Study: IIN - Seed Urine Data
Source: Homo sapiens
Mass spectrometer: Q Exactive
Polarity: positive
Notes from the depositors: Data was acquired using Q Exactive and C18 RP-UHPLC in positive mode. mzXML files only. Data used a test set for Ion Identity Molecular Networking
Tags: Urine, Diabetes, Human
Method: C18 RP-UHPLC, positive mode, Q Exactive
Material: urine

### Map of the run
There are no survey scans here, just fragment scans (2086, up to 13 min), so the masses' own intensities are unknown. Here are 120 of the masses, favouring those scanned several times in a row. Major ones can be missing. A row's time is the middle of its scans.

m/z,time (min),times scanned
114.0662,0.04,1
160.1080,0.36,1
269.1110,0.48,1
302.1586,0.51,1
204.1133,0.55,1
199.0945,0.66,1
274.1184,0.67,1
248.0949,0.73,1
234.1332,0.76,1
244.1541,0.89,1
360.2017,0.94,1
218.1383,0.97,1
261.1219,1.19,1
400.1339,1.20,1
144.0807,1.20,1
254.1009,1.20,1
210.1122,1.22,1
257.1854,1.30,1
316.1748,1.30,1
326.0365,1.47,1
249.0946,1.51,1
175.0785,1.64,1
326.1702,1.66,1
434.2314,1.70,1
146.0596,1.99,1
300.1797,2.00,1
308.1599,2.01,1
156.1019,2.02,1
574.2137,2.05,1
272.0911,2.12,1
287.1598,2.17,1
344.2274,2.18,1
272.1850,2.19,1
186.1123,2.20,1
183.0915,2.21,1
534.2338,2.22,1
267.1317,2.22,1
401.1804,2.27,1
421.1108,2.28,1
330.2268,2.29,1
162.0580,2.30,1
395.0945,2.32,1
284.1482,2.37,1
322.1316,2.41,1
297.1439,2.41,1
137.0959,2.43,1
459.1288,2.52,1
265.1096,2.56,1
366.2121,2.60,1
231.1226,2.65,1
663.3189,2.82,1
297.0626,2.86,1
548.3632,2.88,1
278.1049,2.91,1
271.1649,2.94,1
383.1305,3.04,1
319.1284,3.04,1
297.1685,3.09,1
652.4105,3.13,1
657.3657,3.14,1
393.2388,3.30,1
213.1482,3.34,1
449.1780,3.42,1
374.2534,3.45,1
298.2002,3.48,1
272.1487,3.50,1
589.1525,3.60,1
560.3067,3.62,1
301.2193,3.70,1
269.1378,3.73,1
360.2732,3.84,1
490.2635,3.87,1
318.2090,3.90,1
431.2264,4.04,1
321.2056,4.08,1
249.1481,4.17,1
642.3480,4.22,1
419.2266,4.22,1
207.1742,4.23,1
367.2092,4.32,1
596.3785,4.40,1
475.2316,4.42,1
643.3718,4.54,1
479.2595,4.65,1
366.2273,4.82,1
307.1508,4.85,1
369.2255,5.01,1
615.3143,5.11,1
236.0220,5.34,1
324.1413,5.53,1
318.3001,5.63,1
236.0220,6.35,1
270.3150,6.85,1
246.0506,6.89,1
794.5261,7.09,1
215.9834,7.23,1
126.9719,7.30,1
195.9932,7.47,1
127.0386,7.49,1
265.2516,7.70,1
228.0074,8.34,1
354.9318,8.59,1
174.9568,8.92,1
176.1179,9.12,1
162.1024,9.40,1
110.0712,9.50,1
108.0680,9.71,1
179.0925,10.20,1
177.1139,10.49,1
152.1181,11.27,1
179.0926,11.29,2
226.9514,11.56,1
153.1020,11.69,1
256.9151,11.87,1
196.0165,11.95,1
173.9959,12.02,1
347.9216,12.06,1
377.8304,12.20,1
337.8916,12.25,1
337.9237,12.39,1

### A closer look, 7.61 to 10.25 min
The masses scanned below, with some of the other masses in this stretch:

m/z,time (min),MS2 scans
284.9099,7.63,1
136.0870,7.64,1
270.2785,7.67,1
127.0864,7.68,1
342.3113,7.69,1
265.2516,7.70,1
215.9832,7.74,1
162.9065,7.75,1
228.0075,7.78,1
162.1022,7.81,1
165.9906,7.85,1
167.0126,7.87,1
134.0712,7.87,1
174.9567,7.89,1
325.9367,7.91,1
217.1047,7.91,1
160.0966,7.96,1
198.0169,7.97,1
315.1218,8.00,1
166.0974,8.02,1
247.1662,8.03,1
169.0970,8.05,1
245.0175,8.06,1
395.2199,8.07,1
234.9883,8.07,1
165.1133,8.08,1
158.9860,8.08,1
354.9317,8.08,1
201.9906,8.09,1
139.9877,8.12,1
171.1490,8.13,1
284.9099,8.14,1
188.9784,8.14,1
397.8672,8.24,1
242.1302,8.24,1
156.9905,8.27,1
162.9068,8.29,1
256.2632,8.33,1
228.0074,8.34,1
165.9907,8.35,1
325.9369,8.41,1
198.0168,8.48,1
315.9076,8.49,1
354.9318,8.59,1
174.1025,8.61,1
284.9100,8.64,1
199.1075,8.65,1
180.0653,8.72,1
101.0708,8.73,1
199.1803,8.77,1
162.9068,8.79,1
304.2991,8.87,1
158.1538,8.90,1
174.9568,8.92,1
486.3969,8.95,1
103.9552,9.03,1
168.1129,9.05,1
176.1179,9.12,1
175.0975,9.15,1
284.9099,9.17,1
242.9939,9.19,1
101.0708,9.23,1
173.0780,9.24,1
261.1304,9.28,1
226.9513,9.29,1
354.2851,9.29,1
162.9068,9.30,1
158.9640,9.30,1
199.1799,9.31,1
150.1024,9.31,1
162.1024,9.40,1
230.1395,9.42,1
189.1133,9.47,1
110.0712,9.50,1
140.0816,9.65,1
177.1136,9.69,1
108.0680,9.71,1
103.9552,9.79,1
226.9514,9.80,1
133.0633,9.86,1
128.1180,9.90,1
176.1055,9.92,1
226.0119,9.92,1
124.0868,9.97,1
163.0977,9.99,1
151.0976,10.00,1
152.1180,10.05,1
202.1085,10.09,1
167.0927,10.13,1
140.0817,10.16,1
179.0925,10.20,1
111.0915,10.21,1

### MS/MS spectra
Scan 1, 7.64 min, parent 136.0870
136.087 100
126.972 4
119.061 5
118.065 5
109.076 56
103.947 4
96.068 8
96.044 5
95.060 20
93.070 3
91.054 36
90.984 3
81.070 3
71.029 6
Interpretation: Ion formula C7H10N3+; adduct and structure open.
Annotated peaks: 136.087 = C7H10N3+ (precursor); 119.061 = C7H7N2+ (loss of NH3); 109.076 = C6H9N2+ (loss of HCN); 95.060 = C5H7N2+ (loss of C2H3N); 81.070 = C6H9+ (loss of CHN3)

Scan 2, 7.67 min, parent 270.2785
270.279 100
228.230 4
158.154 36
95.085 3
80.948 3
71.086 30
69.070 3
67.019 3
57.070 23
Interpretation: C17H36NO+; most likely C17H35NO as [M+H]+. No structure assigned.
Annotated peaks: 270.279 = C17H36NO+ (precursor); 158.154 = C9H20NO+ (loss of C8H16); 95.085 = C7H11+; 71.086 = C5H11+ (loss of C12H25NO); 69.070 = C5H9+; 57.070 = C4H9+
Chance of each structure for C17H35NO [M+H]+: N,N-bis(2-ethylhexyl)formamide, CCCCC(CC)CN(C=O)CC(CC)CCCC (0.28); N,N-dioctylformamide, CCCCCCCCN(C=O)CCCCCCCC (0.06); N-octylnonanamide, CCCCCCCCNC(=O)CCCCCCCC (0.04); other (0.62)

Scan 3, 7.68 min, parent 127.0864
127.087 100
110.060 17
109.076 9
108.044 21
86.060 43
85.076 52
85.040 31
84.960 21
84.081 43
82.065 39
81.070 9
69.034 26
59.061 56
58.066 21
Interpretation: Ion formula C6H11N2O+; adduct and structure open.
Annotated peaks: 127.087 = C6H11N2O+ (precursor); 110.060 = C6H8NO+ (loss of NH3); 109.076 = C6H9N2+ (loss of H2O); 86.060 = C4H8NO+ (loss of C2H3N); 85.076 = C4H9N2+ (loss of C2H2O); 85.040 = C3H5N2O+ (loss of C3H6); 84.081 = C5H10N+ (loss of HNCO); 82.065 = C5H8N+ (loss of CH3NO); 69.034 = C4H5O+ (loss of C2H6N2); 59.061 = C2H7N2+ (loss of C4H4O); 58.066 = C3H8N+ (loss of C3H3NO)

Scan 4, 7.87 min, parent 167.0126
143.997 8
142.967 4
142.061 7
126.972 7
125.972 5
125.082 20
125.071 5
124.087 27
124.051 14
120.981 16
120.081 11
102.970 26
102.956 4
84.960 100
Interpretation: Reads as inorganic or metal-containing ion. This scan alone may not settle the call.

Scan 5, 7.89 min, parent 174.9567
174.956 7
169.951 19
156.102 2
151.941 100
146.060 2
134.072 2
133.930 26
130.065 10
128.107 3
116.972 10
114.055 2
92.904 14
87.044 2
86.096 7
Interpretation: Reads as inorganic or metal-containing ion.

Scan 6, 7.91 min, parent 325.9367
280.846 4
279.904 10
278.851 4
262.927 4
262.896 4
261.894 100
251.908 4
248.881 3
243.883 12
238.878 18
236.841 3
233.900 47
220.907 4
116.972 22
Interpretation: Reads as inorganic or metal-containing ion.

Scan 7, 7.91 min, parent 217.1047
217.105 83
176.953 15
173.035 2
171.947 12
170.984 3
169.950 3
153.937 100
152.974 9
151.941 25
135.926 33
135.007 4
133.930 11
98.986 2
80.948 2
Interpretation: Reads as inorganic or metal-containing ion.

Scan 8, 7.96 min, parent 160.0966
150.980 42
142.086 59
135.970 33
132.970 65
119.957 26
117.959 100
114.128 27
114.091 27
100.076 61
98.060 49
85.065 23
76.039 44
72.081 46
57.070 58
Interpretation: C7H14NO3+; most likely C7H13NO3 as [M+H]+. No structure assigned.

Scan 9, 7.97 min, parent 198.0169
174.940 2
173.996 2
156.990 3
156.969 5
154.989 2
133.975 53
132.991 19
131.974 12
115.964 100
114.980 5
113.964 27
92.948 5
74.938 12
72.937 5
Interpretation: Reads as inorganic or metal-containing ion.

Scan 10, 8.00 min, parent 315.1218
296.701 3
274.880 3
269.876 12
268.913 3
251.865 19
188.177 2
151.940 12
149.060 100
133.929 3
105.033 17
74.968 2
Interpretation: [M+H]+ of C18H18O5, probably Diethylene glycol dibenzoate, O=C(OCCOCCOC(=O)c1ccccc1)c1ccccc1.
Annotated peaks: 149.060 = C9H9O2+ (*CCOC(=O)c1ccccc1); 105.033 = C7H5O+ benzoyl
Chance of each structure for C18H18O5 [M+H]+: Diethylene glycol dibenzoate, O=C(OCCOCCOC(=O)c1ccccc1)c1ccccc1 (0.77); other (0.23)

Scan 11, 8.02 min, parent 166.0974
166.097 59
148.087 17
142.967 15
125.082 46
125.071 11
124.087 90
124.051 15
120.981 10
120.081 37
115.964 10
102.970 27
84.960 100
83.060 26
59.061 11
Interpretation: Ion formula probably C8H12N3O+.

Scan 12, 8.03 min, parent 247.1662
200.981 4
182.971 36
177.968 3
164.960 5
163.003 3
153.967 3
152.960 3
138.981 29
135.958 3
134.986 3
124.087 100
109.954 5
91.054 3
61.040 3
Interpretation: C12H19N6+; most likely C6H9N3 as [2M+H]+. No structure assigned. This ion alone may not settle the call.
Annotated peaks: 124.087 = C6H10N3+ (loss of C6H9N3)

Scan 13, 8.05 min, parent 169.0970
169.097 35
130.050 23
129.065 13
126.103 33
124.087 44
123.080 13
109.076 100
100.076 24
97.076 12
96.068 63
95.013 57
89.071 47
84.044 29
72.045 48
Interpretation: Ion formula C8H13N2O2+; adduct and structure open.
Annotated peaks: 169.097 = C8H13N2O2+ (precursor); 129.065 = C5H9N2O2+ (loss of C3H4); 109.076 = C6H9N2+ (loss of C2H4O2); 100.076 = C5H10NO+ (loss of C3H3NO); 97.076 = C5H9N2+ (loss of C3H4O2); 95.013 = C5H3O2+ (loss of C3H10N2); 89.071 = C3H9N2O+ (loss of C5H4O); 84.044 = C4H6NO+ (loss of C4H7NO); 72.045 = C3H6NO+ (loss of C5H7NO)

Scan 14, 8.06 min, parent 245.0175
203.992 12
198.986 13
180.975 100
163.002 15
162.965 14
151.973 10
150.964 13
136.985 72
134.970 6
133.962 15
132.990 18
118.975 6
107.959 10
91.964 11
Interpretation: Reads as inorganic or metal-containing ion.

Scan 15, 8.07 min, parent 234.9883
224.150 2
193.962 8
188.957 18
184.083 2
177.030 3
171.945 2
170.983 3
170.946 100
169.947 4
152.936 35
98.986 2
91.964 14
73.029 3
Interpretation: Reads as inorganic or metal-containing ion.

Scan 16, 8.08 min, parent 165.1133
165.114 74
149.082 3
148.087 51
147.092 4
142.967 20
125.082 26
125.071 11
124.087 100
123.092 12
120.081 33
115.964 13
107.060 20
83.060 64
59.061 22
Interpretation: Ion formula C8H13N4+; adduct and structure open.
Annotated peaks: 165.114 = C8H13N4+ (precursor); 148.087 = C8H10N3+ (loss of NH3); 125.082 = C5H9N4+ (loss of C3H4); 124.087 = C6H10N3+ (loss of C2H3N); 123.092 = C7H11N2+ (loss of CH2N2); 107.060 = C6H7N2+ (loss of C2H6N2); 83.060 = C4H7N2+ (loss of C4H6N2); 59.061 = C2H7N2+ (loss of C6H6N2)

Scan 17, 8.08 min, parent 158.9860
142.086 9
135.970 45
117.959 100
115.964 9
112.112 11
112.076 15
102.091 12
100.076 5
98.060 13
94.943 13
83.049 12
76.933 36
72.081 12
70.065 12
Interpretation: Unknown.

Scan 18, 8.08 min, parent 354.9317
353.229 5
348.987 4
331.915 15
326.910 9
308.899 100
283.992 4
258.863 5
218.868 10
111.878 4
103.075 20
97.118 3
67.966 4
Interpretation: Reads as inorganic or metal-containing ion.

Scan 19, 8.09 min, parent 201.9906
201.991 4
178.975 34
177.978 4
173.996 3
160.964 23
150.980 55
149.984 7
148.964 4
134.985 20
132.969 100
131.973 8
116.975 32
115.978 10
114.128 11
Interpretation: Reads as inorganic or metal-containing ion.

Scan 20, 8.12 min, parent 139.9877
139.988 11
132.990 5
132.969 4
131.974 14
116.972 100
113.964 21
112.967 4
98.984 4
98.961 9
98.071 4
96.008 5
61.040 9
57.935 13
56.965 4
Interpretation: Reads as inorganic or metal-containing ion.

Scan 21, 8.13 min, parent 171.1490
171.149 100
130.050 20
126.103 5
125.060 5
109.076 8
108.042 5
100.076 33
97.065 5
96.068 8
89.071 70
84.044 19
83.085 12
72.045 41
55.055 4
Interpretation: [M+H]+ of C9H18N2O; a weak lead is 3-Cyclohexyl-1,1-dimethylurea, CN(C)C(=O)NC1CCCCC1 or something close to it.
Annotated peaks: 171.149 = C9H19N2O+ (precursor); 109.076 = C6H9N2+; 100.076 = C5H10NO+ (loss of C4H9N); 97.065 = C6H9O+ (loss of C3H10N2); 89.071 = C3H9N2O+ (loss of C6H10); 84.044 = C4H6NO+ (loss of C5H13N); 83.085 = C6H11+ (loss of C3H8N2O); 72.045 = C3H6NO+ (loss of C6H13N); 55.055 = C4H7+ (loss of C5H12N2O)
Chance of each structure for C9H18N2O [M+H]+: 3-Cyclohexyl-1,1-dimethylurea, CN(C)C(=O)NC1CCCCC1 (0.44); other (0.56)

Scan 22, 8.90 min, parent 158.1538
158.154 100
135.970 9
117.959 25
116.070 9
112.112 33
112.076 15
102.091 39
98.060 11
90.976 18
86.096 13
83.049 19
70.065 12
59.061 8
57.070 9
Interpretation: C9H20NO+; most likely C9H19NO as [M+H]+. No structure assigned.
Annotated peaks: 158.154 = C9H20NO+ (precursor); 112.112 = C7H14N+ (loss of C2H6O); 102.091 = C5H12NO+ (loss of C4H8); 86.096 = C5H12N+ (loss of C4H8O); 83.049 = C5H7O+; 70.065 = C4H8N+ (loss of C5H12O); 57.070 = C4H9+ (loss of C5H11NO)

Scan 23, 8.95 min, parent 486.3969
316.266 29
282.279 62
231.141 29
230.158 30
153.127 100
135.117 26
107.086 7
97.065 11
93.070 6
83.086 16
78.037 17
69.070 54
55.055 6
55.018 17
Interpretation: Ion formula probably C28H56NO3S+.
Annotated peaks: 316.266 = C18H38NOS+ (loss of C10H18O2); 282.279 = C18H36NO+; 231.141 = C12H23O2S+; 230.158 = C12H24NOS+; 153.127 = C10H17O+; 135.117 = C10H15+; 107.086 = C8H11+; 97.065 = C6H9O+; 93.070 = C7H9+; 83.086 = C6H11+; 78.037 = C2H8NS+; 69.070 = C5H9+; 55.055 = C4H7+; 55.018 = C3H3O+

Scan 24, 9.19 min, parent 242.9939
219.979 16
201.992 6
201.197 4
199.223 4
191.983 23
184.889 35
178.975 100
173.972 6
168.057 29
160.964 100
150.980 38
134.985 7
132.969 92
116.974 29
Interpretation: Reads as inorganic or metal-containing ion.

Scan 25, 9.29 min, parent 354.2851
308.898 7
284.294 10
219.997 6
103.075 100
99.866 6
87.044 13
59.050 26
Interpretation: C17H40NO6+; most likely C17H36O6 as [M+NH4]+. No structure assigned. Class: Organooxygen compounds.
Annotated peaks: 103.075 = C5H11O2+; 87.044 = C4H7O2+; 59.050 = C3H7O+
Chance of each structure for C17H36O6 [M+NH4]+: CCCCOCCOCCOCOCCOCCOCCCC (0.24); other (0.76)

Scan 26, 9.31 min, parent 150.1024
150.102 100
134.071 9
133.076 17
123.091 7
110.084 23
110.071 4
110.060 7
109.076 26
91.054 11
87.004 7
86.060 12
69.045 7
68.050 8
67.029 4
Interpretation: Ion formula C8H12N3+; adduct and structure open.
Annotated peaks: 150.102 = C8H12N3+ (precursor); 134.071 = C7H8N3+ (loss of CH4); 133.076 = C8H9N2+ (loss of NH3); 123.091 = C7H11N2+ (loss of HCN); 110.071 = C5H8N3+ (loss of C3H4); 109.076 = C6H9N2+ (loss of C2H3N); 91.054 = C7H7+ (loss of CH5N3); 69.045 = C3H5N2+ (loss of C5H7N); 68.050 = C4H6N+ (loss of C4H6N2); 67.029 = C3H3N2+ (loss of C5H9N)

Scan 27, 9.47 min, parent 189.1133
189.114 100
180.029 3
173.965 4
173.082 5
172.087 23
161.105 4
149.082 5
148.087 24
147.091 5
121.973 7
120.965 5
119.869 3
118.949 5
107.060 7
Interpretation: Ion formula C10H13N4+; adduct and structure open.
Annotated peaks: 189.114 = C10H13N4+ (precursor); 173.082 = C9H9N4+ (loss of CH4); 172.087 = C10H10N3+ (loss of NH3); 149.082 = C7H9N4+ (loss of C3H4); 148.087 = C8H10N3+ (loss of C2H3N); 147.091 = C9H11N2+ (loss of CH2N2); 107.060 = C6H7N2+ (loss of C4H6N2)

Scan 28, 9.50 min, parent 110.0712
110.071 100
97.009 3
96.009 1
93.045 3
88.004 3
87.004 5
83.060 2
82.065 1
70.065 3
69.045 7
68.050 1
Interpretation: Ion formula C5H8N3+; adduct and structure open.
Annotated peaks: 110.071 = C5H8N3+ (precursor); 93.045 = C5H5N2+ (loss of NH3); 83.060 = C4H7N2+ (loss of HCN); 70.065 = C4H8N+ (loss of CN2); 69.045 = C3H5N2+ (loss of C2H3N); 68.050 = C4H6N+ (loss of CH2N2)

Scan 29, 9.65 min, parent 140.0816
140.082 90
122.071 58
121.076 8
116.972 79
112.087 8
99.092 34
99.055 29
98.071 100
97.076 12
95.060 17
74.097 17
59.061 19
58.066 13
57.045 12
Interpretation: C6H10N3O+; most likely C6H9N3O as [M+H]+. No structure assigned. Class: Organonitrogen compounds.
Annotated peaks: 140.082 = C6H10N3O+ (precursor); 122.071 = C6H8N3+ (loss of H2O); 112.087 = C5H10N3+ (loss of CO); 99.055 = C4H7N2O+ (loss of C2H3N); 98.071 = C4H8N3+ (loss of C2H2O); 97.076 = C5H9N2+ (loss of HNCO); 95.060 = C5H7N2+ (loss of CH3NO); 59.061 = C2H7N2+ (loss of C4H3NO); 58.066 = C3H8N+ (loss of C3H2N2O); 57.045 = C2H5N2+ (loss of C4H5NO)
Chance of each structure: N-(1-methylpyrazol-4-yl)acetamide, CC(=O)Nc1cnn(C)c1 as [M+H]+ (0.07); N-(3-methyl-1H-imidazol-3-ium-5-yl)acetamide, CC(=O)Nc1c[n+](C)c[nH]1 as [M+H]+ (0.04); other (0.89)

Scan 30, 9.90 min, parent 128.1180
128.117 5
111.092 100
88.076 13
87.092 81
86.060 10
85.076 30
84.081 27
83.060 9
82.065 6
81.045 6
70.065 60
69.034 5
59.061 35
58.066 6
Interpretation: Ion formula C6H14N3+; adduct and structure open.
Annotated peaks: 111.092 = C6H11N2+ (loss of NH3); 87.092 = C4H11N2+ (loss of C2H3N); 85.076 = C4H9N2+ (loss of C2H5N); 84.081 = C5H10N+ (loss of CH4N2); 83.060 = C4H7N2+ (loss of C2H7N); 82.065 = C5H8N+ (loss of CH6N2); 70.065 = C4H8N+ (loss of C2H6N2); 59.061 = C2H7N2+ (loss of C4H7N); 58.066 = C3H8N+ (loss of C3H6N2)

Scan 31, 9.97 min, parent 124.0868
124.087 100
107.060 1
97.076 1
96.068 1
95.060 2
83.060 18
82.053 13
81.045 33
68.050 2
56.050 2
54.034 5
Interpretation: Ion formula C6H10N3+; adduct and structure open.
Annotated peaks: 124.087 = C6H10N3+ (precursor); 107.060 = C6H7N2+ (loss of NH3); 95.060 = C5H7N2+ (loss of CH3N); 83.060 = C4H7N2+ (loss of C2H3N); 81.045 = C4H5N2+ (loss of C2H5N); 68.050 = C4H6N+ (loss of C2H4N2); 56.050 = C3H6N+ (loss of C3H4N2); 54.034 = C3H4N+ (loss of C3H6N2)

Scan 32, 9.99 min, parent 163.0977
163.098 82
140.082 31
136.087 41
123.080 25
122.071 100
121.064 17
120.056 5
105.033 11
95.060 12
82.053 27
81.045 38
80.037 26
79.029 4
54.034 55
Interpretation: Ion formula C8H11N4+; adduct and structure open.
Annotated peaks: 163.098 = C8H11N4+ (precursor); 136.087 = C7H10N3+ (loss of HCN); 123.080 = C6H9N3+•; 122.071 = C6H8N3+ (loss of C2H3N); 121.064 = C6H7N3+•; 120.056 = C6H6N3+ (loss of C2H5N); 95.060 = C5H7N2+ (loss of C3H4N2); 81.045 = C4H5N2+ (loss of C4H6N2); 80.037 = C4H4N2+•; 54.034 = C3H4N+ (loss of C5H7N3)

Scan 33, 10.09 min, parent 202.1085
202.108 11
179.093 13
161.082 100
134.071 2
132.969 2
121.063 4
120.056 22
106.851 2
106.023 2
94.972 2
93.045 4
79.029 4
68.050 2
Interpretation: Ion formula C10H12N5+; adduct and structure open.
Annotated peaks: 202.108 = C10H12N5+ (precursor); 161.082 = C8H9N4+ (loss of C2H3N); 120.056 = C6H6N3+ (loss of C4H6N2); 79.029 = C4H3N2+ (loss of C6H9N3)

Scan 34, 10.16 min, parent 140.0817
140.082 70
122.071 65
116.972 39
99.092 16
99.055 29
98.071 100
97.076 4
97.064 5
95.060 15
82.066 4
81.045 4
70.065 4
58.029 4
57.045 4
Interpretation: C6H10N3O+; most likely C6H9N3O as [M+H]+. No structure assigned.
Annotated peaks: 140.082 = C6H10N3O+ (precursor); 122.071 = C6H8N3+ (loss of H2O); 99.055 = C4H7N2O+ (loss of C2H3N); 98.071 = C4H8N3+ (loss of C2H2O); 95.060 = C5H7N2+ (loss of CH3NO); 58.029 = C2H4NO+ (loss of C4H6N2); 57.045 = C2H5N2+ (loss of C4H5NO)

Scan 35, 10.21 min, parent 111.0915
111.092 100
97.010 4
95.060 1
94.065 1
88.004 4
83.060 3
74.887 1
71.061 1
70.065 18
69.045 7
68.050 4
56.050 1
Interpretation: Ion formula C6H11N2+; adduct and structure open.
Annotated peaks: 111.092 = C6H11N2+ (precursor); 95.060 = C5H7N2+ (loss of CH4); 94.065 = C6H8N+ (loss of NH3); 83.060 = C4H7N2+ (loss of C2H4); 71.061 = C3H7N2+ (loss of C3H4); 70.065 = C4H8N+ (loss of C2H3N); 69.045 = C3H5N2+ (loss of C3H6); 68.050 = C4H6N+ (loss of C2H5N)

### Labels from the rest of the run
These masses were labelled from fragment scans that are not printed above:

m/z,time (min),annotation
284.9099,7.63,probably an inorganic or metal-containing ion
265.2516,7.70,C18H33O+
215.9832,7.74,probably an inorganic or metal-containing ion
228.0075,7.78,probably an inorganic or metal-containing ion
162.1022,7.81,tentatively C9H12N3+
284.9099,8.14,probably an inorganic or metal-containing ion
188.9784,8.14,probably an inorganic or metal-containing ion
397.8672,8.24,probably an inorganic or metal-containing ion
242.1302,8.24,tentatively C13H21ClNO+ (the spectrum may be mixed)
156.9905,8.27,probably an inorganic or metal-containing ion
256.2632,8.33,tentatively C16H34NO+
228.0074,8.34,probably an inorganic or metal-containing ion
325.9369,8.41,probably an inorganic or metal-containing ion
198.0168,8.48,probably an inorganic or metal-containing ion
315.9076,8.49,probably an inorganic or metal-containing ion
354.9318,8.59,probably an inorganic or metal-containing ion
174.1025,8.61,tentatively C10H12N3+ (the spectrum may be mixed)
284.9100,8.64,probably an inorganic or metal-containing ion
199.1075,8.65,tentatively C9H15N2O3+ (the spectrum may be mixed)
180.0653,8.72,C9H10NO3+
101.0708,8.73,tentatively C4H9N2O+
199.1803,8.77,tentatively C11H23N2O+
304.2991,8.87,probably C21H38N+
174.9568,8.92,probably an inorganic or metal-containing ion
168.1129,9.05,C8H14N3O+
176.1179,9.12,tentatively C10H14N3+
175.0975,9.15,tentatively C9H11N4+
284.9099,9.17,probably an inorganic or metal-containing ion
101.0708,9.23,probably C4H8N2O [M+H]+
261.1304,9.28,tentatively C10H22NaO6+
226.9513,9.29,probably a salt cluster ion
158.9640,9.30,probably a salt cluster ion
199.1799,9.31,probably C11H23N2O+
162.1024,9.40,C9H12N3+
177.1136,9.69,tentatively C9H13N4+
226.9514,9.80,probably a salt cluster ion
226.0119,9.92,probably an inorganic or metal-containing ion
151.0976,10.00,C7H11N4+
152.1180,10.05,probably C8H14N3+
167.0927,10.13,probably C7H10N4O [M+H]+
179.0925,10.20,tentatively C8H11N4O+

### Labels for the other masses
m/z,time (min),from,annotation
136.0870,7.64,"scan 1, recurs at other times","C7H10N3+ (perhaps background, or a peak's tail)"
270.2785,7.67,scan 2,probably C17H35NO [M+H]+
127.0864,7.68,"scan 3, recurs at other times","C6H11N2O+ (perhaps background, or a peak's tail)"
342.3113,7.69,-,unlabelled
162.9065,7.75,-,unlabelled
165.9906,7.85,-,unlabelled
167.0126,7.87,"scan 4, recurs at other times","probably an inorganic or metal-containing ion (perhaps background, or a peak's tail)"
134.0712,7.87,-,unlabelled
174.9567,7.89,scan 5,probably an inorganic or metal-containing ion
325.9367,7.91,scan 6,probably an inorganic or metal-containing ion
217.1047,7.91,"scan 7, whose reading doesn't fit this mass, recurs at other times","unlabelled (perhaps background, or a peak's tail)"
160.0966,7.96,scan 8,probably C7H13NO3 [M+H]+
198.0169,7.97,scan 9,probably an inorganic or metal-containing ion
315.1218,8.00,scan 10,"likely Diethylene glycol dibenzoate, C18H18O5 [M+H]+, usually a lab contaminant"
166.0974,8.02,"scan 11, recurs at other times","tentatively C8H12N3O+ (perhaps background, or a peak's tail)"
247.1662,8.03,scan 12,probably C6H9N3 [2M+H]+
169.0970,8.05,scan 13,C8H13N2O2+
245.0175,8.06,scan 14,probably an inorganic or metal-containing ion
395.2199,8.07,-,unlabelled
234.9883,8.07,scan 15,probably an inorganic or metal-containing ion
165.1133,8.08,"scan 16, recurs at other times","C8H13N4+ (perhaps background, or a peak's tail)"
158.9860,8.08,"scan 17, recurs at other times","unlabelled (perhaps background, or a peak's tail)"
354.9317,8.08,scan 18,probably an inorganic or metal-containing ion
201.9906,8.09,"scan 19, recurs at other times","probably an inorganic or metal-containing ion (perhaps background, or a peak's tail)"
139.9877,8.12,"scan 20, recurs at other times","probably an inorganic or metal-containing ion (perhaps background, or a peak's tail)"
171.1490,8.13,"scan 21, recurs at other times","tentatively 3-Cyclohexyl-1,1-dimethylurea or an isomer, C9H18N2O [M+H]+ (perhaps background, or a peak's tail)"
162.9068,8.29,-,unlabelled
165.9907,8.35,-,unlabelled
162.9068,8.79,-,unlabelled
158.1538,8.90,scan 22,probably C9H19NO [M+H]+
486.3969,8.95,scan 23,tentatively C28H56NO3S+
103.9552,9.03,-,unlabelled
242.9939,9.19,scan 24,probably an inorganic or metal-containing ion
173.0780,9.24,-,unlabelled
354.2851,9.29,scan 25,probably C17H36O6 [M+NH4]+
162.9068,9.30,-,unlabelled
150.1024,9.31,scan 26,C8H12N3+
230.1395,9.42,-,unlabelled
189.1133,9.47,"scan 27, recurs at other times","C10H13N4+ (perhaps background, or a peak's tail)"
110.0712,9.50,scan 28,C5H8N3+
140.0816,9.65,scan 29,probably C6H9N3O [M+H]+
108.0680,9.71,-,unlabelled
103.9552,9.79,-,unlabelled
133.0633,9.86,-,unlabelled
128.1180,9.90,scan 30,C6H14N3+
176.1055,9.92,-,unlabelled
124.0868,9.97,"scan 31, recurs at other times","C6H10N3+ (perhaps background, or a peak's tail)"
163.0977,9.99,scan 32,C8H11N4+
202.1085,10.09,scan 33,C10H12N5+
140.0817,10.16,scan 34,probably C6H9N3O [M+H]+
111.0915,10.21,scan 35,C6H11N2+